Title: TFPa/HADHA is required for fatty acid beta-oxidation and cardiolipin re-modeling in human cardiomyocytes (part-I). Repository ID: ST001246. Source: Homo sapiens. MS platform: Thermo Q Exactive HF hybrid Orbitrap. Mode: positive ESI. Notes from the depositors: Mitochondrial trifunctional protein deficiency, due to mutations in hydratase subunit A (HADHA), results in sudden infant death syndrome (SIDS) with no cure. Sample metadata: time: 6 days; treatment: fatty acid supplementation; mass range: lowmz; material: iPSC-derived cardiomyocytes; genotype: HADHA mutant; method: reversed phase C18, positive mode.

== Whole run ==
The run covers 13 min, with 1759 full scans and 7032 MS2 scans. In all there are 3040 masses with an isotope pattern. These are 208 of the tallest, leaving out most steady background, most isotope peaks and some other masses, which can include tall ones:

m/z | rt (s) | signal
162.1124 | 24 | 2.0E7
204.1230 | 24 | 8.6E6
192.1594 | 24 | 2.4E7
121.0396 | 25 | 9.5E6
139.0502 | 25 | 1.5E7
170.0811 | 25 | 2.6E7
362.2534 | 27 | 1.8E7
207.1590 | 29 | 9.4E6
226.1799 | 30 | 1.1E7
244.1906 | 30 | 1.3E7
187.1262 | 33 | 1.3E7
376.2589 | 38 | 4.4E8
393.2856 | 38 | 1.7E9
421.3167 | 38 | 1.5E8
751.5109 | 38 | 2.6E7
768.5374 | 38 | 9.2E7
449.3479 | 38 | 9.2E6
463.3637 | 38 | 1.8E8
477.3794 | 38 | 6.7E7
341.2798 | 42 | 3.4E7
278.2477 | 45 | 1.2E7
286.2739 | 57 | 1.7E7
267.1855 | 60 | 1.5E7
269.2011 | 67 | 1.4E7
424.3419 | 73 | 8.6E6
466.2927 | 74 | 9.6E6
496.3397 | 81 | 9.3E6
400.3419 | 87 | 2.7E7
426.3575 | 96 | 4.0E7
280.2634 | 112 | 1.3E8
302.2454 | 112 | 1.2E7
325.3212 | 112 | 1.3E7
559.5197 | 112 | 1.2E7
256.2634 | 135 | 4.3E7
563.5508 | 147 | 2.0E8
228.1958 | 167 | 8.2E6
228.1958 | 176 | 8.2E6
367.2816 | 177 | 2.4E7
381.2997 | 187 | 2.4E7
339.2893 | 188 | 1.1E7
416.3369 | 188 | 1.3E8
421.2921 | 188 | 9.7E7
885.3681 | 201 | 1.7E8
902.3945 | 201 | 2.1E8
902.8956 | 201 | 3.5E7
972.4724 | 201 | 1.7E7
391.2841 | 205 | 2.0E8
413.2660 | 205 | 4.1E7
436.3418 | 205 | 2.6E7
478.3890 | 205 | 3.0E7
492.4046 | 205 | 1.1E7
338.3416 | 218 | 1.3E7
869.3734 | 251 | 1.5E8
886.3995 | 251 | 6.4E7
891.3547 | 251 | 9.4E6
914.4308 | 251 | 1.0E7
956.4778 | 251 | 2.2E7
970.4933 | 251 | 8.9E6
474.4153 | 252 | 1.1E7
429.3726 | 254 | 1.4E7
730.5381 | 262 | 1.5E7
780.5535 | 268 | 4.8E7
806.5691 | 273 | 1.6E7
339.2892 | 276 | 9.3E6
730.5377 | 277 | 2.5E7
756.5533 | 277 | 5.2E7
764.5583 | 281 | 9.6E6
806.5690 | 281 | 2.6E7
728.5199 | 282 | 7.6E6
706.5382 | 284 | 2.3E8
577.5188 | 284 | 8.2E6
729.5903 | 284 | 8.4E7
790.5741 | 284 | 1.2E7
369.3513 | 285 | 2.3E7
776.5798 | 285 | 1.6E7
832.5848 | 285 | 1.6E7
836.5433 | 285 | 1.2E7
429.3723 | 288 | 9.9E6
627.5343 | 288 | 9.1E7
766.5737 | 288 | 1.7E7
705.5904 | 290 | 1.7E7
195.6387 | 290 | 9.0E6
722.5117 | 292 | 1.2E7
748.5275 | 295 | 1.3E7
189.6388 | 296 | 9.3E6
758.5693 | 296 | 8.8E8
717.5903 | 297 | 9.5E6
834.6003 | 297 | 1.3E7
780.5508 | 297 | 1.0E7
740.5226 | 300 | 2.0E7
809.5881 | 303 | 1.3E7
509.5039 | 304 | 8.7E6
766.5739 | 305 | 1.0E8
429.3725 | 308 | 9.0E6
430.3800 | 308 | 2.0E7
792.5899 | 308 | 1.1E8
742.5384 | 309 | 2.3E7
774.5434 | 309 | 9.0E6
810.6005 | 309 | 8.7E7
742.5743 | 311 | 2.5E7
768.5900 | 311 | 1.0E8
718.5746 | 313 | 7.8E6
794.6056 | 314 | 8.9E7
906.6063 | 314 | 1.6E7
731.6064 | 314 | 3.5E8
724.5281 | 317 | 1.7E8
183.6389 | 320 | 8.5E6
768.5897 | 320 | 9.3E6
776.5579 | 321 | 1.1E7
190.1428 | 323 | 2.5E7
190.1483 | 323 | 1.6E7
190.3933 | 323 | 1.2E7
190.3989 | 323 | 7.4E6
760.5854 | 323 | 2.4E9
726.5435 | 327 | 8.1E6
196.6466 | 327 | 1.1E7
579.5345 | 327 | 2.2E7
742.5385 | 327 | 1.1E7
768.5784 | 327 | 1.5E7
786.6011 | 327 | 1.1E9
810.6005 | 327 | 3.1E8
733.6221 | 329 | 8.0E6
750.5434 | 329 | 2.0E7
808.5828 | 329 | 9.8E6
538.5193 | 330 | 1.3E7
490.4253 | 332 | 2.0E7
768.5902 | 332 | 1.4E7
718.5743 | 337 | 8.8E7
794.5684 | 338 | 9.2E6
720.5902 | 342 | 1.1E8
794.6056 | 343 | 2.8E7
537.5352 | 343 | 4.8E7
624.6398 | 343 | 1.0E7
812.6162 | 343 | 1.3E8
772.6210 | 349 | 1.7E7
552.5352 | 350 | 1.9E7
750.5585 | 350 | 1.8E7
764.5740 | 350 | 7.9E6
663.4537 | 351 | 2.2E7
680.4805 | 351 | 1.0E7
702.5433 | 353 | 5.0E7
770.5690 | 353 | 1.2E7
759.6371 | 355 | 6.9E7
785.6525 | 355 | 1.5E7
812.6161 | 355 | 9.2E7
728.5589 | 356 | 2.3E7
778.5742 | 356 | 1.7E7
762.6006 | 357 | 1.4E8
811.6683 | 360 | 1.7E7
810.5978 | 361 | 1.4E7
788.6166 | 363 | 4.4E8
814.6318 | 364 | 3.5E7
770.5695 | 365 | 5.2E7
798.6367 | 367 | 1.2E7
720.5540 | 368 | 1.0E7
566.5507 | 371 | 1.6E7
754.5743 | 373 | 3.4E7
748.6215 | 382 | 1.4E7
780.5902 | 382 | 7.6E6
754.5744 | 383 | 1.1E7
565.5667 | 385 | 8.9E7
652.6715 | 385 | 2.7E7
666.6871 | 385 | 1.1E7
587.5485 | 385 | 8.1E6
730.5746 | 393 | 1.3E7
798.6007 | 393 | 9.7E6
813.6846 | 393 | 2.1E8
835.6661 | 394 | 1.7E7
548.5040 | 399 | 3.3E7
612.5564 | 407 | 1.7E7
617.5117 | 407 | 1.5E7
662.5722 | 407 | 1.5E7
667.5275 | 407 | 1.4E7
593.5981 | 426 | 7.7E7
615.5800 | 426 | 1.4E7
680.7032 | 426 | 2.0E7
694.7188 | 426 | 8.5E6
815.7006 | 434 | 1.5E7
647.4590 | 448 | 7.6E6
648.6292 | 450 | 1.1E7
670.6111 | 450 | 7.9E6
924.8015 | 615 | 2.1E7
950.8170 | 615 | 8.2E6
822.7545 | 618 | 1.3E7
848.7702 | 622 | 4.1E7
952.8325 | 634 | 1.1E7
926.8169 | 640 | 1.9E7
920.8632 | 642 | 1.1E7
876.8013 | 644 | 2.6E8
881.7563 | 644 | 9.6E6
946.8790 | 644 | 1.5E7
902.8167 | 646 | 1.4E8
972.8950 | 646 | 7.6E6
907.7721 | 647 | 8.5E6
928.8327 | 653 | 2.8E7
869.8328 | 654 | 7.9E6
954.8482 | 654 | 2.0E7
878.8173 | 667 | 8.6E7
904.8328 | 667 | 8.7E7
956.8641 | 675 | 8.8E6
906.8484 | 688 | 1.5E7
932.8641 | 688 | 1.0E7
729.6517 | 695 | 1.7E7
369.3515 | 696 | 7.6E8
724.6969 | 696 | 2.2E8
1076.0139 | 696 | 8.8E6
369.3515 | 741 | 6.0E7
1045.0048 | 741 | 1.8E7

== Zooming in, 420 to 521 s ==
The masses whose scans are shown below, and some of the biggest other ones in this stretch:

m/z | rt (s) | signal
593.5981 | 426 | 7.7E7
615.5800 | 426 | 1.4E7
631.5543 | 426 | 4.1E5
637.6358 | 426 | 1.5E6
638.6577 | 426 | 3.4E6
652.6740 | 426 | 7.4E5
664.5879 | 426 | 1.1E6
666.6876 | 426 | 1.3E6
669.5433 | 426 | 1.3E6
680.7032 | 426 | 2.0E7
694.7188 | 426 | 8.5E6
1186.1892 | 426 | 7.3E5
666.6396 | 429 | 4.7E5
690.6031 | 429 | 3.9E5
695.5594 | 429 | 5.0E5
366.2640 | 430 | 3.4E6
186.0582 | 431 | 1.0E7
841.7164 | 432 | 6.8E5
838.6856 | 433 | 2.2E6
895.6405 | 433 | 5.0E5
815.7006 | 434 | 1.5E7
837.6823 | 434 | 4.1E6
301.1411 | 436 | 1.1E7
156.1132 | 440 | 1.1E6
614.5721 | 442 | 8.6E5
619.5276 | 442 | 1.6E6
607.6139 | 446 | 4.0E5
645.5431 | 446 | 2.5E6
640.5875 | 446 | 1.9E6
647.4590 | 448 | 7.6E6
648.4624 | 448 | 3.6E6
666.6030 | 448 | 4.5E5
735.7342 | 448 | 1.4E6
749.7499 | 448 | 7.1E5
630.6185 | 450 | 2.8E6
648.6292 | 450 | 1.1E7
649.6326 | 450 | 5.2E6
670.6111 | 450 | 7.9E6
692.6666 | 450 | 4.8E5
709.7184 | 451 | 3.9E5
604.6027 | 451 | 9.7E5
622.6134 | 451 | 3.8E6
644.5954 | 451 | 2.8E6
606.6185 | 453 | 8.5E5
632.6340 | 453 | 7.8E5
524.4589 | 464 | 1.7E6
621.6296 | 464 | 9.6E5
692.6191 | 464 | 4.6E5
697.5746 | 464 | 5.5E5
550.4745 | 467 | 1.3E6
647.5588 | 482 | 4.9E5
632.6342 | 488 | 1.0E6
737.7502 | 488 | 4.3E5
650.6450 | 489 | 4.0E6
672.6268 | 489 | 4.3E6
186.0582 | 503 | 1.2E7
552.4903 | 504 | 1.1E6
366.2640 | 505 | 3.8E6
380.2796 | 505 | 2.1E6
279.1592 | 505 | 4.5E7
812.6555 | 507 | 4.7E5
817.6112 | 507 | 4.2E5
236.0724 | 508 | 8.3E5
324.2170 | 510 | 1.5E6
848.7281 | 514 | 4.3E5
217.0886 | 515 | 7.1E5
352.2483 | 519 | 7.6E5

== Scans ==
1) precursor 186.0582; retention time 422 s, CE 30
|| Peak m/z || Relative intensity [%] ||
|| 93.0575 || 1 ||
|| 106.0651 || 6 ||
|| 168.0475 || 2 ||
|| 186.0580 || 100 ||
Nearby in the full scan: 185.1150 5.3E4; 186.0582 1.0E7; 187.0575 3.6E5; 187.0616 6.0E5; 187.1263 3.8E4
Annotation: Ion formula probably C8H12NO2S+. This spectrum alone may not be enough to confirm it.
Assigned peaks:
93.0575: C6H7N+•
106.0651: C7H8N+ (CH4O2S lost)
168.0475: C8H10NOS+ (H2O lost)
186.0580: C8H12NO2S+ precursor

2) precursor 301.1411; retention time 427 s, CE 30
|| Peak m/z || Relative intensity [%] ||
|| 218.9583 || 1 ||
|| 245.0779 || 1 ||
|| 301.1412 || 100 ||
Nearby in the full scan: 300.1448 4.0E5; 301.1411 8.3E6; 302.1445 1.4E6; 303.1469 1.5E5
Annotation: Composition C16H22NaO4+; not identified further. Another ion of the same compound would help confirm this.

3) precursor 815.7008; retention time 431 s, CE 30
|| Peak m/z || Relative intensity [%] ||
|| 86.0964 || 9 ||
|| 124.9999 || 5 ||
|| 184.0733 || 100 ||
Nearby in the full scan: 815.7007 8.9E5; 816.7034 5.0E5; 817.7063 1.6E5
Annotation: Lipid SM 42:1;O2 (C47H95N2O6P, [M+H]+); chains and positions are not fixed.
Assigned peaks:
86.0964: C5H12N+
124.9999: C2H6O4P+
184.0733: C5H15NO4P+

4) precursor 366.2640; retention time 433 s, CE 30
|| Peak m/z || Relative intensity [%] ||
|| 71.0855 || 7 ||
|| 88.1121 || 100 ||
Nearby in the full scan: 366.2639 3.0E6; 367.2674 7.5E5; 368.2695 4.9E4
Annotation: Ion formula probably C21H36NO4+.
Assigned peaks:
71.0855: C5H11+
88.1121: C5H14N+

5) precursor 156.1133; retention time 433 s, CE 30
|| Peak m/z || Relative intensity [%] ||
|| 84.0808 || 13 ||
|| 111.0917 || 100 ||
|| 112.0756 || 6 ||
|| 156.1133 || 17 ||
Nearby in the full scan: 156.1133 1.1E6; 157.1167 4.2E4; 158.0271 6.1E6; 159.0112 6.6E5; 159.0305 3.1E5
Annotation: Likely formula C7H13N3O ([M+H]+, ion C7H14N3O+). Class: Carboxylic acids and derivatives.
Assigned peaks:
84.0808: C5H10N+ (C2H4N2O lost)
111.0917: C6H11N2+ (CH3NO lost)
112.0756: C6H10NO+ (CH4N2 lost)
156.1133: C7H14N3O+ precursor

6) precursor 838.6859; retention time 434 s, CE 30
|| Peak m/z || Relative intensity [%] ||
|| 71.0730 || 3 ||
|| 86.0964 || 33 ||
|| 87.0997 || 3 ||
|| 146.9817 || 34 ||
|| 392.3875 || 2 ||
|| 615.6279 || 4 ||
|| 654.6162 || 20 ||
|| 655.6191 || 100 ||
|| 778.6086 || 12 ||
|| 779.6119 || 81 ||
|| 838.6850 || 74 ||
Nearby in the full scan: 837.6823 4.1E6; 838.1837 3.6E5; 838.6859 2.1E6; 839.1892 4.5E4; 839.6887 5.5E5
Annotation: Probably SM 42:1;O2, C47H95N2O6P, as [M+Na]+. The selected precursor is its M+1 isotope peak.

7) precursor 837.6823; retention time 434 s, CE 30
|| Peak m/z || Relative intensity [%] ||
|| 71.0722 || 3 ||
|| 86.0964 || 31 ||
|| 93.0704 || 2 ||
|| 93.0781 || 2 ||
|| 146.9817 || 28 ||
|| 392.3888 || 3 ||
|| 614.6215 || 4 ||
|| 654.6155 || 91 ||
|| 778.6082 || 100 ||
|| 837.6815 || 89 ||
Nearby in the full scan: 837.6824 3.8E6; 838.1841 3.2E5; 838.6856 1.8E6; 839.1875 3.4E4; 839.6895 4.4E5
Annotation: Appears at about the same time as scan 3, and together they fit one molecule, C47H95N2O6P, as [M+H]+ there and [M+Na]+ here. Probably SM 42:1;O2, C47H95N2O6P, as [M+Na]+.
Assigned peaks:
86.0964: C5H12N+
146.9817: C2H5NaO4P+
654.6155: C42H81NNaO2+
778.6082: C44H86NNaO6P+ (C3H9N lost)
837.6815: C47H95N2NaO6P+ precursor

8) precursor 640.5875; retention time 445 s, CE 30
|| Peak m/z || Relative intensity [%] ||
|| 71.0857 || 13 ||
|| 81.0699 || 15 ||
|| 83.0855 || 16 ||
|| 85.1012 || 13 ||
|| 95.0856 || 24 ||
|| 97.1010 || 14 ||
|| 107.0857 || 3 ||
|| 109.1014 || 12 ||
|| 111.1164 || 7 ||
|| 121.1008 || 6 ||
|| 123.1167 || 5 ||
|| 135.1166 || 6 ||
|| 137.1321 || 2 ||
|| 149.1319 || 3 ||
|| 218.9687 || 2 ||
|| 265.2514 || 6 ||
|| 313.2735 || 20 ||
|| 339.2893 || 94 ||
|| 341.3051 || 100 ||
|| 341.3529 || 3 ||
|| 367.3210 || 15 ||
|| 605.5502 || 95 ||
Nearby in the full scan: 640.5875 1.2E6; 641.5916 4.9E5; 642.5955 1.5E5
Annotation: diacylglycerol; DG 18:0_18:1; C39H74O5; [M+NH4]+. Double-bond positions are not determined.
Assigned peaks:
71.0857: C5H11+
81.0699: C6H9+
83.0855: C6H11+
85.1012: C6H13+
95.0856: C7H11+
97.1010: C7H13+
109.1014: C8H13+
111.1164: C8H15+
121.1008: C9H13+
123.1167: C9H15+
135.1166: C10H15+
313.2735: C19H37O3+
339.2893: C21H39O3+
341.3051: C21H41O3+
367.3210: C23H43O3+
605.5502: C39H73O4+ (H2O + NH3 lost)

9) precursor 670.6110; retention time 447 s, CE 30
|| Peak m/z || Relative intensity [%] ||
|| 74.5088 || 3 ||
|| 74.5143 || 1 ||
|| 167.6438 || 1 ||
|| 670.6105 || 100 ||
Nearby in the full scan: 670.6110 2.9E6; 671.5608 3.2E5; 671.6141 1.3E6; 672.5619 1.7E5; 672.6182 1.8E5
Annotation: Composition C42H81NNaO3+; not identified further. Another ion of the same compound would help confirm this.

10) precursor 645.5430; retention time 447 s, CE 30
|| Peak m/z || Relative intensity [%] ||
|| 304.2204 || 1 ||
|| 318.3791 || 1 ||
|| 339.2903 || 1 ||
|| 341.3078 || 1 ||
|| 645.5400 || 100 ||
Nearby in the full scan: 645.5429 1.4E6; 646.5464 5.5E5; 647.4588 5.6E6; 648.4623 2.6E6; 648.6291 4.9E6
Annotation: Elutes with scan 8, and the two masses fit one molecule, C39H74O5, as [M+NH4]+ there and [M+Na]+ here. The ion is then C39H74NaO5+.

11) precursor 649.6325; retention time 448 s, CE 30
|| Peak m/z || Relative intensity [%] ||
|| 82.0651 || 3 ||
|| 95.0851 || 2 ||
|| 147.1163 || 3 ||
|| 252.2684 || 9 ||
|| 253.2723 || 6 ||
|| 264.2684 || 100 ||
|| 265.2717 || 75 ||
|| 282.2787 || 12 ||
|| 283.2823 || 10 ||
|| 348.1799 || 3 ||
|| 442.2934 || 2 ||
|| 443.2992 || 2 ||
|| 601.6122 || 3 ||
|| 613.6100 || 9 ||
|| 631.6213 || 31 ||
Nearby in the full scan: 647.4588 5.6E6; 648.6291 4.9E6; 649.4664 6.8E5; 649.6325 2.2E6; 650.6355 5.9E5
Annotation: Composition C42H82NO3+; not identified further. The selected precursor is its M+1 isotope peak.

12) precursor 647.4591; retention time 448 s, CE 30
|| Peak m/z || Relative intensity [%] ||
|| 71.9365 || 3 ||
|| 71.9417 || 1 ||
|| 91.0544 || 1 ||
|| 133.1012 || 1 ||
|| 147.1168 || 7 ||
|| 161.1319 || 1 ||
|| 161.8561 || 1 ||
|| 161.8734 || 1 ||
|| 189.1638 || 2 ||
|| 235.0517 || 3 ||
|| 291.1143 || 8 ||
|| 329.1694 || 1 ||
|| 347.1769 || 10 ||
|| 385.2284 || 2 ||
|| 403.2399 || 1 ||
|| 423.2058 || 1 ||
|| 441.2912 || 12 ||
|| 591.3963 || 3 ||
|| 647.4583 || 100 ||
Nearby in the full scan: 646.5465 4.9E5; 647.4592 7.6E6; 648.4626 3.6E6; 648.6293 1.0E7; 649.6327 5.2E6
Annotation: [M+H]+ of C42H63O3P; best candidate, uncertain: Irgafos 168, CC(C)(C)c1ccc(OP(Oc2ccc(C(C)(C)C)cc2C(C)(C)C)Oc2ccc(C(C)(C)C)cc2C(C)(C)C)c(C(C)(C)C)c1. Class: Benzene and substituted derivatives.
Assigned peaks:
91.0544: C7H7+
133.1012: C10H13+
147.1168: C11H15+
161.1319: C12H17+
189.1638: C14H21+
235.0517: C12H12O3P+
291.1143: C16H20O3P+
347.1769: C20H28O3P+
403.2399: C24H36O3P+
591.3963: C38H56O3P+ (C4H8 lost)
647.4583: C42H64O3P+ precursor
Candidates for C42H63O3P [M+H]+, with the chance of each:
Irgafos 168, CC(C)(C)c1ccc(OP(Oc2ccc(C(C)(C)C)cc2C(C)(C)C)Oc2ccc(C(C)(C)C)cc2C(C)(C)C)c(C(C)(C)C)c1 (0.62)
tris(3,5-ditert-butylphenyl) phosphite, CC(C)(C)c1cc(OP(Oc2cc(C(C)(C)C)cc(C(C)(C)C)c2)Oc2cc(C(C)(C)C)cc(C(C)(C)C)c2)cc(C(C)(C)C)c1 (0.04)
not listed (0.34)

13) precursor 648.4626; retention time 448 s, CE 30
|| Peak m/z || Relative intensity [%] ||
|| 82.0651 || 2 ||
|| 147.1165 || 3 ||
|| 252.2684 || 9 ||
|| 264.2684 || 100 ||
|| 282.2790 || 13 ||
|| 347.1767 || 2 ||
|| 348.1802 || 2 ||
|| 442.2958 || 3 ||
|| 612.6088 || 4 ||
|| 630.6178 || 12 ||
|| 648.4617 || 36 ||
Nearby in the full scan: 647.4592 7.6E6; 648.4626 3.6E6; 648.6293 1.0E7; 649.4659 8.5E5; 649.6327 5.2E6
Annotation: Composition C42H64O3P+; not identified further. The selected precursor is its M+1 isotope peak. The spectrum may be mixed.

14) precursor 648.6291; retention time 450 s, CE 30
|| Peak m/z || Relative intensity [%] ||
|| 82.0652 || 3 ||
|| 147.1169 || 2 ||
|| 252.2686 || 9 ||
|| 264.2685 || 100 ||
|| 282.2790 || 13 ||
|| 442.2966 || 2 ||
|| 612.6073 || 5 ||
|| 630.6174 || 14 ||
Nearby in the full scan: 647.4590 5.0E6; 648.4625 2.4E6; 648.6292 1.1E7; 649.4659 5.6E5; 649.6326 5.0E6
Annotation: [M+H]+ of Cer 18:1;O2/24:1, C42H81NO3 (rule-based lipid annotation). Double-bond positions are not determined.
Assigned peaks:
252.2686: C17H34N+
264.2685: C18H34N+
282.2790: C18H36NO+
612.6073: C42H78NO+ (2 H2O lost)
630.6174: C42H80NO2+ (H2O lost)

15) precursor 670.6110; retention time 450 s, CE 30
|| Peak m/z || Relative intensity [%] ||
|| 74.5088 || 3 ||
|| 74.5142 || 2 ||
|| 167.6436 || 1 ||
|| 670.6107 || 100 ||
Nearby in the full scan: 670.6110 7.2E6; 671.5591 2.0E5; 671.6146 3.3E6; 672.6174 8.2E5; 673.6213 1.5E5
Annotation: Comes out with scan 14, and together they fit one molecule, C42H81NO3, as [M+H]+ there and [M+Na]+ here. That would make the ion C42H81NNaO3+.

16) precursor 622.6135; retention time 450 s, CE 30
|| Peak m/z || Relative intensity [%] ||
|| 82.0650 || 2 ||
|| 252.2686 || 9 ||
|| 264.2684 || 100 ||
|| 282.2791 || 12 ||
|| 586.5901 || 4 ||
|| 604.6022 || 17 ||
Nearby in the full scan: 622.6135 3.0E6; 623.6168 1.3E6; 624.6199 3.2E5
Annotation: Cer 18:1;O2/22:0, C40H79NO3, [M+H]+; ceramide by its class-specific fragments. Double-bond positions are not determined.
Assigned peaks:
252.2686: C17H34N+
264.2684: C18H34N+
282.2791: C18H36NO+
604.6022: C40H78NO2+ (H2O lost)

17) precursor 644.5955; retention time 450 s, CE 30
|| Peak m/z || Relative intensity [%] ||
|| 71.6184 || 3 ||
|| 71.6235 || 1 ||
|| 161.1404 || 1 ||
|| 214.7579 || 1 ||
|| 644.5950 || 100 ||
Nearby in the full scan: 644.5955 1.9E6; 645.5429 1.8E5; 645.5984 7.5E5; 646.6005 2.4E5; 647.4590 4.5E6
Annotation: Appears at about the same time as scan 16, and the two masses fit one molecule, C40H79NO3, as [M+H]+ there and [M+Na]+ here. So this ion is probably C40H79NNaO3+.

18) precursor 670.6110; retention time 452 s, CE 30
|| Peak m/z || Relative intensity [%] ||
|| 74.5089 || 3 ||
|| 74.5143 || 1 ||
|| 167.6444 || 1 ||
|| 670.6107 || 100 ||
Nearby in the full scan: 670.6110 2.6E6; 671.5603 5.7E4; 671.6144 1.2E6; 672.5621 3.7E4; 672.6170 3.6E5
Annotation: Comes out with scan 14, and the two masses fit one molecule, C42H81NO3, as [M+H]+ there and [M+Na]+ here. The ion is then C42H81NNaO3+.

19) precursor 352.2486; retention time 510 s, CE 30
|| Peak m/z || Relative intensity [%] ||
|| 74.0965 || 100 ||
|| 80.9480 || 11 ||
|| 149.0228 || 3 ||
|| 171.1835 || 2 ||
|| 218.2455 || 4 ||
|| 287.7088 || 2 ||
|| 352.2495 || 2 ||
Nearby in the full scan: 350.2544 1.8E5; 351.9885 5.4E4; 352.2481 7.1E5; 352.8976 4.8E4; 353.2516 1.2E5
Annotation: Ion formula probably C20H34NO4+. This scan alone may not settle the call.
Assigned peaks:
74.0965: C4H12N+
352.2495: C20H34NO4+ precursor

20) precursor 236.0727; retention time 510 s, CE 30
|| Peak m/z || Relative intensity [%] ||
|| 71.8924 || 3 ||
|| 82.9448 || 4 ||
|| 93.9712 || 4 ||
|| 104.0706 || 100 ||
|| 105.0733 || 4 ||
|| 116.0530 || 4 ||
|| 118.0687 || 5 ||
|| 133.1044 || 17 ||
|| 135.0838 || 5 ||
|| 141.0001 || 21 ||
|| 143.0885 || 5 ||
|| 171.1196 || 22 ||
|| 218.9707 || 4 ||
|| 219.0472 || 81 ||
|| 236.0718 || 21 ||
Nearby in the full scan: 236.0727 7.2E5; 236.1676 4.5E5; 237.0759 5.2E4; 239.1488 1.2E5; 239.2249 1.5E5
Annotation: Losses from the precursor: NH3 to 219.0472. Fragments with one fitting formula: 104.0706 C4H10NO2+.

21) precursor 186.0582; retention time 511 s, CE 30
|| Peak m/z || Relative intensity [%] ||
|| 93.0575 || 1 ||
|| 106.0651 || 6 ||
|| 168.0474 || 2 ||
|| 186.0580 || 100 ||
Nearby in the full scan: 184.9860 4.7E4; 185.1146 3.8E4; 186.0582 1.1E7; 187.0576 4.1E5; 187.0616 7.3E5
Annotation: Ion formula probably C8H12NO2S+. This spectrum alone may not be enough to confirm it.
Assigned peaks:
93.0575: C6H7N+•
106.0651: C7H8N+ (CH4O2S lost)
168.0474: C8H10NOS+ (H2O lost)
186.0580: C8H12NO2S+ precursor

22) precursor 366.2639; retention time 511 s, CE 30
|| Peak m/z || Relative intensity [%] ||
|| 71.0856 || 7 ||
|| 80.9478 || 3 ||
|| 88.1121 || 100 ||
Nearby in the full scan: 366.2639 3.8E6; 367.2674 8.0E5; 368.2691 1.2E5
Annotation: Ion formula probably C21H36NO4+.
Assigned peaks:
71.0856: C5H11+
88.1121: C5H14N+

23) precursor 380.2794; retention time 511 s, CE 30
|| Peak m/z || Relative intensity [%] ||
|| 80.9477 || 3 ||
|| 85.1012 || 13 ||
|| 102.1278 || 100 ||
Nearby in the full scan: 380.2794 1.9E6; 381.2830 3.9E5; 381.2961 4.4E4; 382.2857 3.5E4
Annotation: Ion formula probably C22H38NO4+.
Assigned peaks:
85.1012: C6H13+
102.1278: C6H16N+

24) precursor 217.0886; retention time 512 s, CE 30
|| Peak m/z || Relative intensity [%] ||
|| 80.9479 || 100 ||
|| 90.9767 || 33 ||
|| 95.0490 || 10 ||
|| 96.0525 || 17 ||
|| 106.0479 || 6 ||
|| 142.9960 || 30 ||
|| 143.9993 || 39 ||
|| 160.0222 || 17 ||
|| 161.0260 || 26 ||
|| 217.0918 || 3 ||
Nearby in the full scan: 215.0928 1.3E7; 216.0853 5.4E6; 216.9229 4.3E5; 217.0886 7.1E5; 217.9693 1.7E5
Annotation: Losses from the precursor: C4H8 to 161.0260. Fragments with one fitting formula: 95.0490 C6H7O+.

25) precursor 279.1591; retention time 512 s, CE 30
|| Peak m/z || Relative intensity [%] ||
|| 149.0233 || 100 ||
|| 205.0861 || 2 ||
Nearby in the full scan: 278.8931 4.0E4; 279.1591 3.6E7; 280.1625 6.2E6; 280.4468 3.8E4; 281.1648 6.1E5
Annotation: [M+H]+ of C16H22O4; a weak lead is Dibutyl phthalate, CCCCOC(=O)c1ccccc1C(=O)OCCCC or something close to it. Class: Benzene and substituted derivatives.
Assigned peaks:
149.0233: C8H5O3+
Candidates for C16H22O4 [M+H]+, with the chance of each:
Dibutyl phthalate, CCCCOC(=O)c1ccccc1C(=O)OCCCC (0.44)
Diisobutyl phthalate, CC(C)COC(=O)c1ccccc1C(=O)OCC(C)C (0.06)
Octyl hydrogen phthalate, CCCCCCCCOC(=O)c1ccccc1C(=O)O (0.05)
not listed (0.45)

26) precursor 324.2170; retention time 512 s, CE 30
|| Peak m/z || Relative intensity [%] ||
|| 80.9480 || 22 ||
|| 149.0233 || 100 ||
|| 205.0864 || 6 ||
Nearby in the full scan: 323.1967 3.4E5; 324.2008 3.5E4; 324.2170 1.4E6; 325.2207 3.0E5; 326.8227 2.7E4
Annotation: Likely formula C18H26O4 ([M+NH4]+, ion C18H30NO4+).
Assigned peaks:
149.0233: C8H5O3+
Candidates for C18H26O4 [M+NH4]+, with the chance of each:
1-O-butyl 2-O-hexyl benzene-1,2-dicarboxylate, CCCCCCOC(=O)c1ccccc1C(=O)OCCCC (0.12)
not listed (0.88)

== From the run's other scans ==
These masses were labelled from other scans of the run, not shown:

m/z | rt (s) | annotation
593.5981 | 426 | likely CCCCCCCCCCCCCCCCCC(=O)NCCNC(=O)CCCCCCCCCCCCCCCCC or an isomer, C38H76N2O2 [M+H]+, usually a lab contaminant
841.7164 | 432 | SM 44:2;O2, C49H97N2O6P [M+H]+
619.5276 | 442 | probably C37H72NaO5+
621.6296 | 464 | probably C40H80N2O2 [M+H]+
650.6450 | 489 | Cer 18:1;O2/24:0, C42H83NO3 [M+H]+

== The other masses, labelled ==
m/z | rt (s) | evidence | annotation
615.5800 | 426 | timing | probably [M+Na]+ of the molecule that gives 593.5981 (C38H76N2O2), usually a lab contaminant
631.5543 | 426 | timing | probably [M+K]+ of the molecule that gives 593.5981 (C38H76N2O2), usually a lab contaminant
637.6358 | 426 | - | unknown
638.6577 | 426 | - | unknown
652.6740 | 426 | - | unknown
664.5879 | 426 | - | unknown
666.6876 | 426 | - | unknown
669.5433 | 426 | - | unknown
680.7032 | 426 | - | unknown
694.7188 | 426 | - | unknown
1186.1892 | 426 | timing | probably [2M+H]+ of the molecule that gives 593.5981 (C38H76N2O2), usually a lab contaminant
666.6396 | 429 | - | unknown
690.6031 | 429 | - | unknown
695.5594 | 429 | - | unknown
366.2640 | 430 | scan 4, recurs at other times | tentatively C21H36NO4+ (perhaps background, or a peak's tail)
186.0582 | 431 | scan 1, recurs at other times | tentatively C8H12NO2S+ (perhaps background, or a peak's tail)
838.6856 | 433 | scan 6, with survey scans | probably an isotope peak of 837.6823
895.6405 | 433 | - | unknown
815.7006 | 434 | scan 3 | SM 42:1;O2, C47H95N2O6P [M+H]+
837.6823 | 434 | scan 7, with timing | probably [M+Na]+ of the molecule that gives 815.7006 (SM 42:1;O2)
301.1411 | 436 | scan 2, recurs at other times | probably C16H22NaO4+ (perhaps background, or a peak's tail)
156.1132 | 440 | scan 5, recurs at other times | probably C7H13N3O [M+H]+ (perhaps background, or a peak's tail)
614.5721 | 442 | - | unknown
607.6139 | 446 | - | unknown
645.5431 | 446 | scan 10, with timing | probably [M+Na]+ of the molecule that gives 640.5875 (DG 18:0_18:1)
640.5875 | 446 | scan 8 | DG 18:0_18:1, C39H74O5 [M+NH4]+
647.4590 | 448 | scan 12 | tentatively Irgafos 168, C42H63O3P [M+H]+, usually a lab contaminant
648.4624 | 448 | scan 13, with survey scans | probably an isotope peak of 647.4590
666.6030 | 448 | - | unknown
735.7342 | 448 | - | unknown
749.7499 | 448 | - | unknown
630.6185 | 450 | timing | probably [M+H-H2O]+ of the molecule that gives 648.6292 (Cer 18:1;O2/24:1)
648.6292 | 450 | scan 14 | Cer 18:1;O2/24:1, C42H81NO3 [M+H]+
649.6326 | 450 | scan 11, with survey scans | probably an isotope peak of 648.6292
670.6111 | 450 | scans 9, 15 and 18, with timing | probably [M+Na]+ of the molecule that gives 648.6292 (Cer 18:1;O2/24:1)
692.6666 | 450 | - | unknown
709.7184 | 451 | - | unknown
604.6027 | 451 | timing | probably [M+H-H2O]+ of the molecule that gives 622.6134 (Cer 18:1;O2/22:0)
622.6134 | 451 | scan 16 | Cer 18:1;O2/22:0, C40H79NO3 [M+H]+
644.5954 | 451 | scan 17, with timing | probably [M+Na]+ of the molecule that gives 622.6134 (Cer 18:1;O2/22:0)
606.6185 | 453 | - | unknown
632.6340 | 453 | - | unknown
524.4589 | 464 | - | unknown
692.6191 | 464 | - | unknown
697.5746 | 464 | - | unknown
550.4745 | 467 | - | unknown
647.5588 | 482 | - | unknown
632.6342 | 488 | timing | probably [M+H-H2O]+ of the molecule that gives 650.6450 (Cer 18:1;O2/24:0)
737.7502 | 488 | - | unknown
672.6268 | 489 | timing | probably [M+Na]+ of the molecule that gives 650.6450 (Cer 18:1;O2/24:0)
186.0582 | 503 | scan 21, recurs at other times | tentatively C8H12NO2S+ (perhaps background, or a peak's tail)
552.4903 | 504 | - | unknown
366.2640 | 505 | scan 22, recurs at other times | tentatively C21H36NO4+ (perhaps background, or a peak's tail)
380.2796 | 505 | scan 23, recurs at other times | tentatively C22H38NO4+ (perhaps background, or a peak's tail)
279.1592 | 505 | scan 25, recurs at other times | tentatively Dibutyl phthalate or an isomer, C16H22O4 [M+H]+, usually a lab contaminant (perhaps background, or a peak's tail)
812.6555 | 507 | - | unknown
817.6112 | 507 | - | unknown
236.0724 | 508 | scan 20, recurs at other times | unknown (perhaps background, or a peak's tail)
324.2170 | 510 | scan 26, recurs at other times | probably C18H26O4 [M+NH4]+ (perhaps background, or a peak's tail)
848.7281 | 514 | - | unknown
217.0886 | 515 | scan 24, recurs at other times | unknown (perhaps background, or a peak's tail)
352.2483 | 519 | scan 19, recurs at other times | tentatively C20H34NO4+ (perhaps background, or a peak's tail)

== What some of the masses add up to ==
- At 426 s, 4 masses probably come from one molecule, likely CCCCCCCCCCCCCCCCCC(=O)NCCNC(=O)CCCCCCCCCCCCCCCCC or an isomer (C38H76N2O2), usually a lab contaminant: 593.5981 [M+H]+, 615.5800 [M+Na]+, 631.5543 [M+K]+ and 1186.1892 [2M+H]+.
- At 434 s, 2 masses probably come from one molecule, SM 42:1;O2 (C47H95N2O6P): 815.7006 [M+H]+ and 837.6823 [M+Na]+.
- At 446 s, 2 masses probably come from one molecule, DG 18:0_18:1 (C39H74O5): 640.5875 [M+NH4]+ and 645.5431 [M+Na]+.
- At 450 s, 3 masses probably come from one molecule, Cer 18:1;O2/24:1 (C42H81NO3): 648.6292 [M+H]+, 670.6111 [M+Na]+ and 630.6185 [M+H-H2O]+.
- At 451 s, 3 masses probably come from one molecule, Cer 18:1;O2/22:0 (C40H79NO3): 622.6134 [M+H]+, 644.5954 [M+Na]+ and 604.6027 [M+H-H2O]+.
- At 489 s, 3 masses probably come from one molecule, Cer 18:1;O2/24:0 (C42H83NO3): 650.6450 [M+H]+, 672.6268 [M+Na]+ and 632.6342 [M+H-H2O]+.